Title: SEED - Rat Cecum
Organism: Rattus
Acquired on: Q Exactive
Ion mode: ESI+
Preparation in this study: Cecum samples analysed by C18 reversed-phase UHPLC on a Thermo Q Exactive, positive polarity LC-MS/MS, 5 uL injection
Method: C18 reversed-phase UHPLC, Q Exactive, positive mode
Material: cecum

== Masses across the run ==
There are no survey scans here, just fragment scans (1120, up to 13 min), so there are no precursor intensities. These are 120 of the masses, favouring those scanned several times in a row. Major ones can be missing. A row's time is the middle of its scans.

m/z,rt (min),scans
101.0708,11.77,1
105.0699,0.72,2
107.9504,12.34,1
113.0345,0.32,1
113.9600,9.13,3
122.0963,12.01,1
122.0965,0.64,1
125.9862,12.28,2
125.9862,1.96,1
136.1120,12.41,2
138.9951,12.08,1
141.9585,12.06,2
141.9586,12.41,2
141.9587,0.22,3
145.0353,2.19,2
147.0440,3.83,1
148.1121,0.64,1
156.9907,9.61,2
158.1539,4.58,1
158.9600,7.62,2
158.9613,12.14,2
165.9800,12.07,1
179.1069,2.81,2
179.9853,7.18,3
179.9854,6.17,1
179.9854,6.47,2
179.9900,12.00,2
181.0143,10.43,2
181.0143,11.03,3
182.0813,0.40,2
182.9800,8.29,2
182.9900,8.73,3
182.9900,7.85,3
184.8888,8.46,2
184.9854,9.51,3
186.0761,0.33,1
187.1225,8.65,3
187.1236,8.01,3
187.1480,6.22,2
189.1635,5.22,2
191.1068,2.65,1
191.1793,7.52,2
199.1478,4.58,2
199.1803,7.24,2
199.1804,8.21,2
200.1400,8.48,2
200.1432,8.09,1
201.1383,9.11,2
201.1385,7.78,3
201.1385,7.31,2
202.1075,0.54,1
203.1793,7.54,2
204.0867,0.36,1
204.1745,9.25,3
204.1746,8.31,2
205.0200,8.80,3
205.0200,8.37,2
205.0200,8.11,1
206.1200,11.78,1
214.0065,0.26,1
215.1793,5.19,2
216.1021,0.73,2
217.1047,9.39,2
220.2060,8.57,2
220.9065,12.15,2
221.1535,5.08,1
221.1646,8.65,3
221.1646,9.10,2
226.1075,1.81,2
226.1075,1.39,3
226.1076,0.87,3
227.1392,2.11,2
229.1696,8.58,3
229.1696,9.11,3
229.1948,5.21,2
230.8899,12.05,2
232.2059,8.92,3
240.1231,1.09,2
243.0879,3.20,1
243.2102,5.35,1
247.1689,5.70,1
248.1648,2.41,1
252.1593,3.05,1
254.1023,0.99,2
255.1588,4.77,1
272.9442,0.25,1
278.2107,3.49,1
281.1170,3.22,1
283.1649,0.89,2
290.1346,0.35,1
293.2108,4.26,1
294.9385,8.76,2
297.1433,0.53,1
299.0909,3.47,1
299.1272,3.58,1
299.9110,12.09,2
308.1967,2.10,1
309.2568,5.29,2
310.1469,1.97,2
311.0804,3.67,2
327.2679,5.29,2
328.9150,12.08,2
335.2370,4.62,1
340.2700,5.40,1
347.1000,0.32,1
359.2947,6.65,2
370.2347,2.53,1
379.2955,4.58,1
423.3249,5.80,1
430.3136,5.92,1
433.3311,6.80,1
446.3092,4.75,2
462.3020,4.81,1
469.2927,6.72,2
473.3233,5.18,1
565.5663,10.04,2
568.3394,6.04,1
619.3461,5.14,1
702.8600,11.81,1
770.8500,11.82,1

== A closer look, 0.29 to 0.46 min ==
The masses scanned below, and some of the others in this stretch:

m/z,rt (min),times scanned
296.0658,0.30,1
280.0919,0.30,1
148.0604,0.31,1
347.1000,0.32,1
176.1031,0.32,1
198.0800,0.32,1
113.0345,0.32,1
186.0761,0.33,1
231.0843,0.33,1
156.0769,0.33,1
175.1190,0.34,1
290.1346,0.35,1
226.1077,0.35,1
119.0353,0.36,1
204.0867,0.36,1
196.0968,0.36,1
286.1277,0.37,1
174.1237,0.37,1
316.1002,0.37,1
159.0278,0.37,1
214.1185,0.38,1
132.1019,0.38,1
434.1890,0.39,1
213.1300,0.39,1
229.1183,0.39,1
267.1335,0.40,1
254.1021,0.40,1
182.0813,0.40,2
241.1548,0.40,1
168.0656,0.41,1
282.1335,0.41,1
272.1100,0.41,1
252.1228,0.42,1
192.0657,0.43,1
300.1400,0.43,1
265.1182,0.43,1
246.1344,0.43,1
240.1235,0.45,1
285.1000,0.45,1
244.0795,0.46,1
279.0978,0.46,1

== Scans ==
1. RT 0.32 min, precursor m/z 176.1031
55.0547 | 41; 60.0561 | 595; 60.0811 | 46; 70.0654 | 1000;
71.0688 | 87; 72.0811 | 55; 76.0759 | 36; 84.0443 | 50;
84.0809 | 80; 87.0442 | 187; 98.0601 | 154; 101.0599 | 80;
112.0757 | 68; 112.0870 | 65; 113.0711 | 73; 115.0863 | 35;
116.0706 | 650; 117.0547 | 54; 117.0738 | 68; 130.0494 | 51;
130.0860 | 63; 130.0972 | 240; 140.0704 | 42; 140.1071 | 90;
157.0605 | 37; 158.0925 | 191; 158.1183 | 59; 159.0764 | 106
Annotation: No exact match. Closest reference: Arginine, N=C(N)NCCCC(N)C(=O)O ([M+H]+ 175.1190), shifted by +0.9840 (+O -HN). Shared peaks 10, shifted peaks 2. Formula C6H13N3O3, [M+H]+. The scaffold is a hypothesis.
Peaks:
70.0654: C4H8N+
72.0811: C4H10N+
98.0601: C5H8NO+ (loss of CH6N2O2)
112.0870: C5H10N3+ (loss of CH2O2 + H2O)
113.0711: C5H9N2O+ (loss of CH5NO2)
115.0863: C5H11N2O+ (loss of CH3NO2)
116.0706: C5H10NO2+ (loss of CH4N2O)
117.0547: C5H9O3+ (loss of CH5N3)
130.0972: C5H12N3O+ (loss of CH2O2)
158.0925: C6H12N3O2+ (loss of H2O)
159.0764: C6H11N2O3+ (loss of NH3)

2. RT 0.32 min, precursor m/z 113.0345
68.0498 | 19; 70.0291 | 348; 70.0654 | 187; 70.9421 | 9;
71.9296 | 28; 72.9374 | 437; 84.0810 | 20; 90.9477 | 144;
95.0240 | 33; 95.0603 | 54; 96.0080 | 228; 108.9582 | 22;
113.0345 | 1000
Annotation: Likely Uracil, O=c1cc[nH]c(=O)[nH]1 (C4H4N2O2, [M+H]+).

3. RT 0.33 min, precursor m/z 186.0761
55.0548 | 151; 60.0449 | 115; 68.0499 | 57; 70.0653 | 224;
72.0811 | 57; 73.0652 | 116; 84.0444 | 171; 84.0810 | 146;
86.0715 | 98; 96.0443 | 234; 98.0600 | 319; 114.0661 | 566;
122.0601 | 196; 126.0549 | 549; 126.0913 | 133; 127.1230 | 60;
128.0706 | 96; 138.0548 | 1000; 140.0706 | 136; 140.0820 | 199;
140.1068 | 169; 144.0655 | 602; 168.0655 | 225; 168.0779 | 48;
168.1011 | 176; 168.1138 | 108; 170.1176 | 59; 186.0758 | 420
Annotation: The ion is C8H12NO4+.
Candidates, with the chance of each:
N-acetylglucosamine, CC(=O)NC1C(O)OC(CO)C(O)C1O as [M+H-2H2O]+, p=28%
CC(=O)NC1=CC(O)C(CO)OC1O as [M+H-H2O]+, p=7%
CC(=O)NC1C2OCC(O2)C(O)C1O as [M+H-H2O]+, p=6%
N-Acetyl-D-Mannosamine, CC(=O)NC(C=O)C(O)C(O)C(O)CO as [M+H-2H2O]+, p=5%
CC(=O)NC1C(O)OC2COC1C2O as [M+H-H2O]+, p=3%
not listed, p=51%
Peaks:
55.0548: C4H7+
60.0449: C2H6NO+
68.0499: C4H6N+
70.0653: C4H8N+
72.0811: C4H10N+
73.0652: C4H9O+
84.0444: C4H6NO+
84.0810: C5H10N+
96.0443: C5H6NO+ (loss of C3H6O3)
98.0600: C5H8NO+ (loss of C3H4O3)
122.0601: C7H8NO+ (loss of CH2O2 + H2O)
126.0549: C6H8NO2+ (loss of C2H4O2)
128.0706: C6H10NO2+ (loss of C2H2O2)
138.0548: C7H8NO2+ (loss of CH4O2)
140.0706: C7H10NO2+ (loss of CH2O2)
144.0655: C6H10NO3+ (loss of C2H2O)
168.0655: C8H10NO3+ (loss of H2O)
186.0758: C8H12NO4+ (precursor)

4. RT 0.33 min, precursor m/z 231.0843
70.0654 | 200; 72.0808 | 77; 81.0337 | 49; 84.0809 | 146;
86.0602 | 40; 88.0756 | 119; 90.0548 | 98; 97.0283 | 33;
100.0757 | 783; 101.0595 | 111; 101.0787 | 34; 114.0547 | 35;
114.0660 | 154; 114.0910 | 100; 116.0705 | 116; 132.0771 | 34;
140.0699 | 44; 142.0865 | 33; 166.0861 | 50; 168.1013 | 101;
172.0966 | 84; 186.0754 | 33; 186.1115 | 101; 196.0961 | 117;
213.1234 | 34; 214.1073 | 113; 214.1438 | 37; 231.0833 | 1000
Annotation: By mass alone: 114.0660 C4H8N3O+, 101.0595 C5H9O2+, 100.0757 C5H10NO+, 90.0548 C3H8NO2+, 88.0756 C4H10NO+, 86.0602 C4H8NO+, 84.0809 C5H10N+, 81.0337 C5H5O+, 72.0808 C4H10N+, 70.0654 C4H8N+. Commonly read as 84.0809 (lysine or pipecolate immonium), 70.0654 (proline immonium), though other structures fit.

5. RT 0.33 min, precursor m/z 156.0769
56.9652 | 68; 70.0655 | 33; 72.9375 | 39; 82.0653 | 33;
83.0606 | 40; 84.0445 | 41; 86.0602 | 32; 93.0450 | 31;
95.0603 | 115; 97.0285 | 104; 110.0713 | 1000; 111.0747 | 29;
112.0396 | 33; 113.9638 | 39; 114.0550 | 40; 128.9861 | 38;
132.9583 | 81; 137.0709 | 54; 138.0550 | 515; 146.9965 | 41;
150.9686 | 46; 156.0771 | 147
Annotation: [M+H]+ of C6H9N3O2: histidine, NC(Cc1c[nH]cn1)C(=O)O. Class: Carboxylic acids and derivatives.
Candidates for C6H9N3O2 [M+H]+, with the chance of each:
histidine, NC(Cc1c[nH]cn1)C(=O)O, p=94%
not listed, p=6%
Peaks:
84.0445: C4H6NO+ (loss of C2H4N2O)
95.0603: C5H7N2+ (loss of CH3NO2)
97.0285: C5H5O2+ (loss of CH5N3)
110.0713: C5H8N3+ histidine immonium
156.0771: C6H10N3O2+ (precursor)

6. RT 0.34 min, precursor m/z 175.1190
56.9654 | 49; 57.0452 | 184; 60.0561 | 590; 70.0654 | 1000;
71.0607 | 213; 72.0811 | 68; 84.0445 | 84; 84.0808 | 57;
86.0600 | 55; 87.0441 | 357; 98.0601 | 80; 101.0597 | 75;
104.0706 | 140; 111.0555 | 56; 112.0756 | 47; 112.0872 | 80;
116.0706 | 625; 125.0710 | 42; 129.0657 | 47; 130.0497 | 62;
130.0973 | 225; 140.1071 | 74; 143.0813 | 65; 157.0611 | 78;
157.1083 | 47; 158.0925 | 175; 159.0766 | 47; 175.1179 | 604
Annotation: Formula C6H14N4O2, ion [M+H]+. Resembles Arginine (N=C(N)NCCCC(N)C(=O)O) but not peak for peak; possibly an isomer. Class: Organic acids and derivatives / Carboxylic acids and derivatives.
Peaks:
70.0654: C4H8N+
72.0811: C4H10N+
98.0601: C5H8NO+ (loss of CH7N3O)
112.0872: C5H10N3+ (loss of CH5NO2)
116.0706: C5H10NO2+ (loss of CH5N3)
130.0973: C5H12N3O+ (loss of CH3NO)
157.1083: C6H13N4O+ (loss of H2O)
158.0925: C6H12N3O2+ (loss of NH3)
175.1179: C6H15N4O2+ (precursor)

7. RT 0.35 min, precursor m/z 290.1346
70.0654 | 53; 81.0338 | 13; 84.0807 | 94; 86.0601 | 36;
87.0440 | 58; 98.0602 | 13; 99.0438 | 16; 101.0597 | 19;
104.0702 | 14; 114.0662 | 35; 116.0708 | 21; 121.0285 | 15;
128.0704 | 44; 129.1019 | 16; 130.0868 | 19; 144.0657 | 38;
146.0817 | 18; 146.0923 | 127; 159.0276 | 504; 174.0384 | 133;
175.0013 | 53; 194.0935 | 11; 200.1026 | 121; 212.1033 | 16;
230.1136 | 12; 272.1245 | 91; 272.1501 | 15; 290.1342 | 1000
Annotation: Best ion formula, uncertain: C11H20N3O6+. This scan alone may not settle the call.
Peaks:
70.0654: C4H8N+
84.0807: C5H10N+
86.0601: C4H8NO+
87.0440: C4H7O2+
114.0662: C4H8N3O+
116.0708: C5H10NO2+
128.0704: C6H10NO2+
144.0657: C6H10NO3+
146.0923: C5H12N3O2+
159.0276: C4H5N3O4+•
200.1026: C8H14N3O3+ (loss of C3H6O3)
272.1245: C11H18N3O5+ (loss of H2O)
290.1342: C11H20N3O6+ (precursor)

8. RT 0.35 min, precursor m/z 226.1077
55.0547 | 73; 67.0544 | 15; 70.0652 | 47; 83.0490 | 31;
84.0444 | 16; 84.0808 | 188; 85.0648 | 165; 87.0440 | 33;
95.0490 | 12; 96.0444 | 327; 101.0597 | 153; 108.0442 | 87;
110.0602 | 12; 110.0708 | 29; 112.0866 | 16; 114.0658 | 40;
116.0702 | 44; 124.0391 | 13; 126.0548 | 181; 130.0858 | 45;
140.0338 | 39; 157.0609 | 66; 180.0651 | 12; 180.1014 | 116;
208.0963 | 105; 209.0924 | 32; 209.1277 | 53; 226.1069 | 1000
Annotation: The ion is C11H16NO4+.
Peaks:
55.0547: C4H7+
67.0544: C5H7+
70.0652: C4H8N+
83.0490: C5H7O+
84.0444: C4H6NO+
84.0808: C5H10N+
85.0648: C5H9O+
87.0440: C4H7O2+
96.0444: C5H6NO+
101.0597: C5H9O2+
108.0442: C6H6NO+
116.0702: C5H10NO2+
124.0391: C6H6NO2+
126.0548: C6H8NO2+
130.0858: C6H12NO2+ (loss of C5H4O2)
140.0338: C6H6NO3+ (loss of C5H10O)
180.1014: C10H14NO2+ (loss of CH2O2)
208.0963: C11H14NO3+ (loss of H2O)
226.1069: C11H16NO4+ (precursor)

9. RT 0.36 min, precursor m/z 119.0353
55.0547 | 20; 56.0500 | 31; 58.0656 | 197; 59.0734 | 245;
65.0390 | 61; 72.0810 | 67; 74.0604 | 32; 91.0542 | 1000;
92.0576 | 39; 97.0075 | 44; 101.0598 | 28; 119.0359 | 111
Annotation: The ion is C5H3N4+. This ion alone may not settle the call.

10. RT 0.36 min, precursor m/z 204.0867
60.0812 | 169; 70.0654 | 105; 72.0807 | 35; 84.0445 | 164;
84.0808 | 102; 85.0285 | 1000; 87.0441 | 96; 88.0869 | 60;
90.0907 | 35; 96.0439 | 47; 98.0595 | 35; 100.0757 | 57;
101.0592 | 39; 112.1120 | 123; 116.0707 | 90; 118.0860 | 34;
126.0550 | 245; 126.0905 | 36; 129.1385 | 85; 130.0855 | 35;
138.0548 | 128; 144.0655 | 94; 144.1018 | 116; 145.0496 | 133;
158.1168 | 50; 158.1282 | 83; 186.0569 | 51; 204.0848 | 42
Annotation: The ion is C8H14NO5+.
Peaks:
60.0812: C3H10N+
70.0654: C4H8N+
84.0445: C4H6NO+
84.0808: C5H10N+
85.0285: C4H5O2+
87.0441: C4H7O2+
96.0439: C5H6NO+
100.0757: C5H10NO+
116.0707: C5H10NO2+ (loss of C3H4O3)
126.0550: C6H8NO2+ (loss of C2H6O3)
138.0548: C7H8NO2+
144.0655: C6H10NO3+ (loss of C2H4O2)
145.0496: C6H9O4+ (loss of C2H5NO)
204.0848: C8H14NO5+ (precursor)

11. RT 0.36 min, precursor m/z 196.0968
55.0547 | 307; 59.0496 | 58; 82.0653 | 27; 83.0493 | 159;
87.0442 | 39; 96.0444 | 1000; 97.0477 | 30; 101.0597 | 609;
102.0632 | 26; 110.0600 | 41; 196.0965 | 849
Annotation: The ion is C10H14NO3+.
Peaks:
55.0547: C4H7+
59.0496: C3H7O+
83.0493: C5H7O+
96.0444: C5H6NO+
101.0597: C5H9O2+ (loss of C5H5NO)
110.0600: C6H8NO+ (loss of C4H6O2)
196.0965: C10H14NO3+ (precursor)

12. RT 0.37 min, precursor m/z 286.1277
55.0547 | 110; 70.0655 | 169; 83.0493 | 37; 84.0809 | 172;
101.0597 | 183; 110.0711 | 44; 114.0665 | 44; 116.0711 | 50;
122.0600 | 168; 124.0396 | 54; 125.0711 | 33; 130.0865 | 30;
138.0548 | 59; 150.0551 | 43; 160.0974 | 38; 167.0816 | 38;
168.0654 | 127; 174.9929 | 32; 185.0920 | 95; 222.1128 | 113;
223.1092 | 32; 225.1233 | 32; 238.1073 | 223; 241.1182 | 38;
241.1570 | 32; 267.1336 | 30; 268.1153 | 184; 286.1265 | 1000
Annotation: Losses from the precursor: CH2O2 + H2O to 222.1128, C8H13NO5 to 83.0493. By mass alone: 168.0654 C8H10NO3+, 167.0816 C8H11N2O2+, 160.0974 C7H14NO3+, 138.0548 C7H8NO2+, 130.0865 C6H12NO2+, 125.0711 C6H9N2O+, 124.0396 C6H6NO2+, 122.0600 C7H8NO+, 116.0711 C5H10NO2+, 110.0711 C5H8N3+, 101.0597 C5H9O2+, 84.0809 C5H10N+, 83.0493 C5H7O+, 70.0655 C4H8N+, 55.0547 C4H7+. Commonly read as 110.0711 (histidine immonium), 84.0809 (lysine or pipecolate immonium), 70.0655 (proline immonium), though other structures fit.

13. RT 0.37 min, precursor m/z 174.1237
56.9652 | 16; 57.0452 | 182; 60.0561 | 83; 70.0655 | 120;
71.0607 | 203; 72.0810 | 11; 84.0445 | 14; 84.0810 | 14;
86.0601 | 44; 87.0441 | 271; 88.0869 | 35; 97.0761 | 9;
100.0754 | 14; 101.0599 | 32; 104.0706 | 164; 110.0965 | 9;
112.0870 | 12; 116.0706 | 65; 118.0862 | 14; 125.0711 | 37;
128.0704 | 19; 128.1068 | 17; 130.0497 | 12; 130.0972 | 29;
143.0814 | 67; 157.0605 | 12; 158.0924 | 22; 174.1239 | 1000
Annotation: C7H16N3O2+; most likely C7H15N3O2 as [M+H]+. No structure assigned. Class: Carboxylic acids and derivatives.
Candidates for C7H15N3O2 [M+H]+, with the chance of each:
CN=C(NC)NCCCC(=O)O (in silico), p=21%
not listed, p=79%
Peaks:
57.0452: C2H5N2+
70.0655: C4H8N+
71.0607: C3H7N2+
84.0445: C4H6NO+ (loss of C3H10N2O)
84.0810: C5H10N+ (loss of C2H6N2O2)
86.0601: C4H8NO+ (loss of C3H8N2O)
87.0441: C4H7O2+ (loss of C3H9N3)
88.0869: C3H10N3+ (loss of C4H6O2)
100.0754: C5H10NO+ (loss of C2H6N2O)
101.0599: C5H9O2+ (loss of C2H7N3)
104.0706: C4H10NO2+ (loss of C3H6N2)
112.0870: C5H10N3+ (loss of C2H6O2)
116.0706: C5H10NO2+ (loss of C2H6N2)
118.0862: C5H12NO2+ (loss of C2H4N2)
125.0711: C6H9N2O+
128.0704: C6H10NO2+ (loss of CH6N2)
130.0972: C5H12N3O+ (loss of C2H4O)
143.0814: C6H11N2O2+ (loss of CH5N)
158.0924: C6H12N3O2+ (loss of CH4)
174.1239: C7H16N3O2+ (precursor)

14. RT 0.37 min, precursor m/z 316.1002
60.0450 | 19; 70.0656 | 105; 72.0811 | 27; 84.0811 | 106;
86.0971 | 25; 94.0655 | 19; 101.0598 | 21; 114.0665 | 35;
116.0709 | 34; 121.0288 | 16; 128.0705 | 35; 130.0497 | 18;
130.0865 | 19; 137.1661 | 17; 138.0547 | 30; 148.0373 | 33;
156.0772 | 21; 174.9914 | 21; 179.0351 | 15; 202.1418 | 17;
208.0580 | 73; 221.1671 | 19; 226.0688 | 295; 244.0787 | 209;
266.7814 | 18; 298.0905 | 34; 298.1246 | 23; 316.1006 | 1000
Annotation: Likely N-Acetylmuramic Acid, CC(=O)NC1C(O)OC(CO)C(O)C1OC(C)C(=O)O (C11H19NO8, [M+Na]+). Class: Organooxygen compounds.
Candidates for C11H19NO8 [M+Na]+, with the chance of each:
N-Acetylmuramic Acid, CC(=O)NC1C(O)OC(CO)C(O)C1OC(C)C(=O)O, p=90%
not listed, p=10%
Peaks:
60.0450: C2H6NO+
70.0656: C4H8N+
72.0811: C4H10N+
84.0811: C5H10N+
86.0971: C5H12N+
94.0655: C6H8N+
101.0598: C5H9O2+
116.0709: C5H10NO2+
121.0288: C7H5O2+
128.0705: C6H10NO2+
130.0497: C5H8NO3+
130.0865: C6H12NO2+
138.0547: C7H8NO2+
148.0373: C6H7NNaO2+
208.0580: C8H11NNaO4+
226.0688: C8H13NNaO5+ (loss of C3H6O3)
244.0787: C8H15NNaO6+ (loss of C3H4O2)
298.0905: C11H17NNaO7+ (loss of H2O)
316.1006: C11H19NNaO8+ (precursor)

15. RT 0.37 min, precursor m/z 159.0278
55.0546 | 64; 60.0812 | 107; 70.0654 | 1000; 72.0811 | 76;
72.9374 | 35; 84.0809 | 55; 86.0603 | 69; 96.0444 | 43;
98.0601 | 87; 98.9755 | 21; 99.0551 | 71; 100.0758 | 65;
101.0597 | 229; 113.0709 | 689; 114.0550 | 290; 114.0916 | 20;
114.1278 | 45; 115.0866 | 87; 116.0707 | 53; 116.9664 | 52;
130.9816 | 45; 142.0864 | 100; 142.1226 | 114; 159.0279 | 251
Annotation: By mass alone: 55.0546 C4H7+.

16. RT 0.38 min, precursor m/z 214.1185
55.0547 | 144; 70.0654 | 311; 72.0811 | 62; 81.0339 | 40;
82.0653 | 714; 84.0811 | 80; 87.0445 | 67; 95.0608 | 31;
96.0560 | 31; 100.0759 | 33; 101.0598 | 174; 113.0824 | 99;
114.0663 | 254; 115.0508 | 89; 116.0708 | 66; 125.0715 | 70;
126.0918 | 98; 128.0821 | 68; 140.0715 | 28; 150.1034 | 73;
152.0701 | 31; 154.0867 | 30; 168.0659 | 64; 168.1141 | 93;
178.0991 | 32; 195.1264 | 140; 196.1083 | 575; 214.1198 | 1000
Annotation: The ion is C9H16N3O3+.
Peaks:
55.0547: C4H7+
70.0654: C4H8N+
72.0811: C4H10N+
81.0339: C5H5O+
82.0653: C5H8N+
84.0811: C5H10N+
87.0445: C4H7O2+
95.0608: C5H7N2+
96.0560: C4H6N3+
100.0759: C5H10NO+
101.0598: C5H9O2+
114.0663: C4H8N3O+
115.0508: C4H7N2O2+ (loss of C5H9NO)
125.0715: C6H9N2O+ (loss of C3H7NO2)
126.0918: C7H12NO+ (loss of C2H4N2O2)
128.0821: C5H10N3O+ (loss of C4H6O2)
150.1034: C8H12N3+ (loss of CH2O2 + H2O)
152.0701: C8H10NO2+ (loss of CH6N2O)
154.0867: C8H12NO2+ (loss of CH4N2O)
168.0659: C8H10NO3+ (loss of CH6N2)
168.1141: C8H14N3O+ (loss of CH2O2)
196.1083: C9H14N3O2+ (loss of H2O)
214.1198: C9H16N3O3+ (precursor)

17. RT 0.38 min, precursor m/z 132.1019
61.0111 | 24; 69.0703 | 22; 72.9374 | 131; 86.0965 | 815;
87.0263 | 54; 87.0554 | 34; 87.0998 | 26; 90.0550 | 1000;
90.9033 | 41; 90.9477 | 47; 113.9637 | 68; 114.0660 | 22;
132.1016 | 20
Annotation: Tentatively Leucine, CC(C)CC(N)C(=O)O or a related isomer (C6H13NO2, [M+H]+). Class: Carboxylic acids and derivatives.
Peaks:
86.0965: C5H12N+ (loss of CH2O2)
90.0550: C3H8NO2+ (loss of C3H6)
132.1016: C6H14NO2+ (precursor)

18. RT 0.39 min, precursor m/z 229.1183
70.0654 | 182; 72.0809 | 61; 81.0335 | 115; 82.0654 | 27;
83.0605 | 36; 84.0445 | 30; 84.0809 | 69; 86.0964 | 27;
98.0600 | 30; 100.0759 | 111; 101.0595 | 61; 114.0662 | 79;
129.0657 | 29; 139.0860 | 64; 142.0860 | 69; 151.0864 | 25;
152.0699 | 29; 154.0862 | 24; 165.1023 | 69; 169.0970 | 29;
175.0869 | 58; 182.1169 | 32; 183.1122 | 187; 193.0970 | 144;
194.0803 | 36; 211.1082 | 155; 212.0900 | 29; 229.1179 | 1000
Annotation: The ion is C10H17N2O4+.
Peaks:
70.0654: C4H8N+
72.0809: C4H10N+
81.0335: C5H5O+
82.0654: C5H8N+
83.0605: C4H7N2+
84.0445: C4H6NO+
84.0809: C5H10N+
86.0964: C5H12N+
98.0600: C5H8NO+
100.0759: C5H10NO+
101.0595: C5H9O2+
129.0657: C5H9N2O2+
139.0860: C7H11N2O+ (loss of C3H6O3)
142.0860: C7H12NO2+ (loss of C3H5NO2)
151.0864: C8H11N2O+ (loss of C2H6O3)
152.0699: C8H10NO2+ (loss of C2H7NO2)
154.0862: C8H12NO2+ (loss of C2H5NO2)
165.1023: C9H13N2O+ (loss of CH2O2 + H2O)
169.0970: C8H13N2O2+ (loss of C2H4O2)
175.0869: C10H11N2O+ (loss of 3 H2O)
183.1122: C9H15N2O2+ (loss of CH2O2)
193.0970: C10H13N2O2+ (loss of 2 H2O)
194.0803: C10H12NO3+ (loss of H2O + NH3)
211.1082: C10H15N2O3+ (loss of H2O)
229.1179: C10H17N2O4+ (precursor)

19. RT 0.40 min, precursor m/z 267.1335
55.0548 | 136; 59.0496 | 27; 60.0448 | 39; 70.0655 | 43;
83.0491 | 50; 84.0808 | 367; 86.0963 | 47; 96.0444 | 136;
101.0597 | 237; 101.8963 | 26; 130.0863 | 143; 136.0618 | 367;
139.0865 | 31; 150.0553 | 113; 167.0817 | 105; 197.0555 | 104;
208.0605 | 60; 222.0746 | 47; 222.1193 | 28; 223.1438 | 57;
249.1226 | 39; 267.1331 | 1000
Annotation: Best ion formula, uncertain: C13H19N2O4+. This ion alone may not settle the call.
Peaks:
55.0548: C4H7+
59.0496: C3H7O+
60.0448: C2H6NO+
70.0655: C4H8N+
83.0491: C5H7O+
84.0808: C5H10N+
86.0963: C5H12N+
96.0444: C5H6NO+
101.0597: C5H9O2+
130.0863: C6H12NO2+
139.0865: C7H11N2O+
150.0553: C8H8NO2+
167.0817: C8H11N2O2+
197.0555: C8H9N2O4+ (loss of C5H10)
208.0605: C10H10NO4+ (loss of C3H9N)
223.1438: C12H19N2O2+ (loss of CO2)
249.1226: C13H17N2O3+ (loss of H2O)
267.1331: C13H19N2O4+ (precursor)

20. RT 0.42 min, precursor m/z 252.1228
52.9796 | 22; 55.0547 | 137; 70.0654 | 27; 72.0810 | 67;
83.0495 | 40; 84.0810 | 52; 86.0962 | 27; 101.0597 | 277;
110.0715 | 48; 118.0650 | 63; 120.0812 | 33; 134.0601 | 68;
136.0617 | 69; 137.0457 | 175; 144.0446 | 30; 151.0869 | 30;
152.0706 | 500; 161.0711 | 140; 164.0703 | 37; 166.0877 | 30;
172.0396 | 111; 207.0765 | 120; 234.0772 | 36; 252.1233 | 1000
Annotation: The ion is C13H18NO4+.
Peaks:
55.0547: C4H7+
70.0654: C4H8N+
72.0810: C4H10N+
83.0495: C5H7O+
84.0810: C5H10N+
86.0962: C5H12N+
101.0597: C5H9O2+
118.0650: C8H8N+
120.0812: C8H10N+
134.0601: C8H8NO+
152.0706: C8H10NO2+
164.0703: C9H10NO2+ (loss of C4H8O2)
172.0396: C10H6NO2+
252.1233: C13H18NO4+ (precursor)

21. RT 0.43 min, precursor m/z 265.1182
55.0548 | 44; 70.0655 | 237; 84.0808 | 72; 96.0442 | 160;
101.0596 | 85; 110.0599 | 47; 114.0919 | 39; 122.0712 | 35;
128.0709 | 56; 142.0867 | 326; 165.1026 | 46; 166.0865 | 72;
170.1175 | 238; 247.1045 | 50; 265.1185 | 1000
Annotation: The ion is C13H17N2O4+.
Peaks:
55.0548: C4H7+
70.0655: C4H8N+
84.0808: C5H10N+
96.0442: C5H6NO+
101.0596: C5H9O2+
110.0599: C6H8NO+
114.0919: C6H12NO+
128.0709: C6H10NO2+
142.0867: C7H12NO2+
165.1026: C9H13N2O+
166.0865: C9H12NO2+ (loss of C4H5NO2)
265.1185: C13H17N2O4+ (precursor)

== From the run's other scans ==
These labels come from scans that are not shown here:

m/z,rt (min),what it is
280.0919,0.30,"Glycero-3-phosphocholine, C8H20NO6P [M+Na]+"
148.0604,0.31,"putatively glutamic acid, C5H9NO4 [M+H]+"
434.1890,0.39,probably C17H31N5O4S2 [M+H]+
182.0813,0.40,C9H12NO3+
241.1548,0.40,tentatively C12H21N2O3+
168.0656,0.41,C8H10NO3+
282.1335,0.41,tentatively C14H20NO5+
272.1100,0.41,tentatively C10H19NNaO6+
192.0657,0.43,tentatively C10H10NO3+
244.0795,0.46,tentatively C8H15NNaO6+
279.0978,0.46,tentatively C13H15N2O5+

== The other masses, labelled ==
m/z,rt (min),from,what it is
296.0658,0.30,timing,probably [M+K]+ of the molecule that gives 280.0919 (Glycero-3-phosphocholine)
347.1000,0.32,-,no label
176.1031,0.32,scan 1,probably C6H13N3O3 [M+H]+
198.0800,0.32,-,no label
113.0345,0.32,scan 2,"likely Uracil, C4H4N2O2 [M+H]+"
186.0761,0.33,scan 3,C8H12NO4+
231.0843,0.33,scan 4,no label
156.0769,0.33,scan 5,"histidine, C6H9N3O2 [M+H]+"
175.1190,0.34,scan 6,"tentatively Arginine or an isomer, C6H14N4O2 [M+H]+"
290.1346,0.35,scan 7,tentatively C11H20N3O6+
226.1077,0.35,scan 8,C11H16NO4+
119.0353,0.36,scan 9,probably C5H3N4+
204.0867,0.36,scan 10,C8H14NO5+
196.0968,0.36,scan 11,C10H14NO3+
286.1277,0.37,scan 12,no label
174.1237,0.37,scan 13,probably C7H15N3O2 [M+H]+
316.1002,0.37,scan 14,"likely N-Acetylmuramic Acid, C11H19NO8 [M+Na]+"
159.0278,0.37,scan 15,no label
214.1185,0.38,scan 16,C9H16N3O3+
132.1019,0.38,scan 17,"tentatively Leucine or an isomer, C6H13NO2 [M+H]+"
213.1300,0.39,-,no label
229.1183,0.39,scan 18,C10H17N2O4+
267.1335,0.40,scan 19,tentatively C13H19N2O4+
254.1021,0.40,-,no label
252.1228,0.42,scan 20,C13H18NO4+
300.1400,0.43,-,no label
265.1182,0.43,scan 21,C13H17N2O4+
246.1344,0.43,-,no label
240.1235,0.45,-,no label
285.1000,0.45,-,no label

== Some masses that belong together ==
- At 0.30 min, 2 masses probably come from one molecule, Glycero-3-phosphocholine (C8H20NO6P): 280.0919 [M+Na]+ and 296.0658 [M+K]+.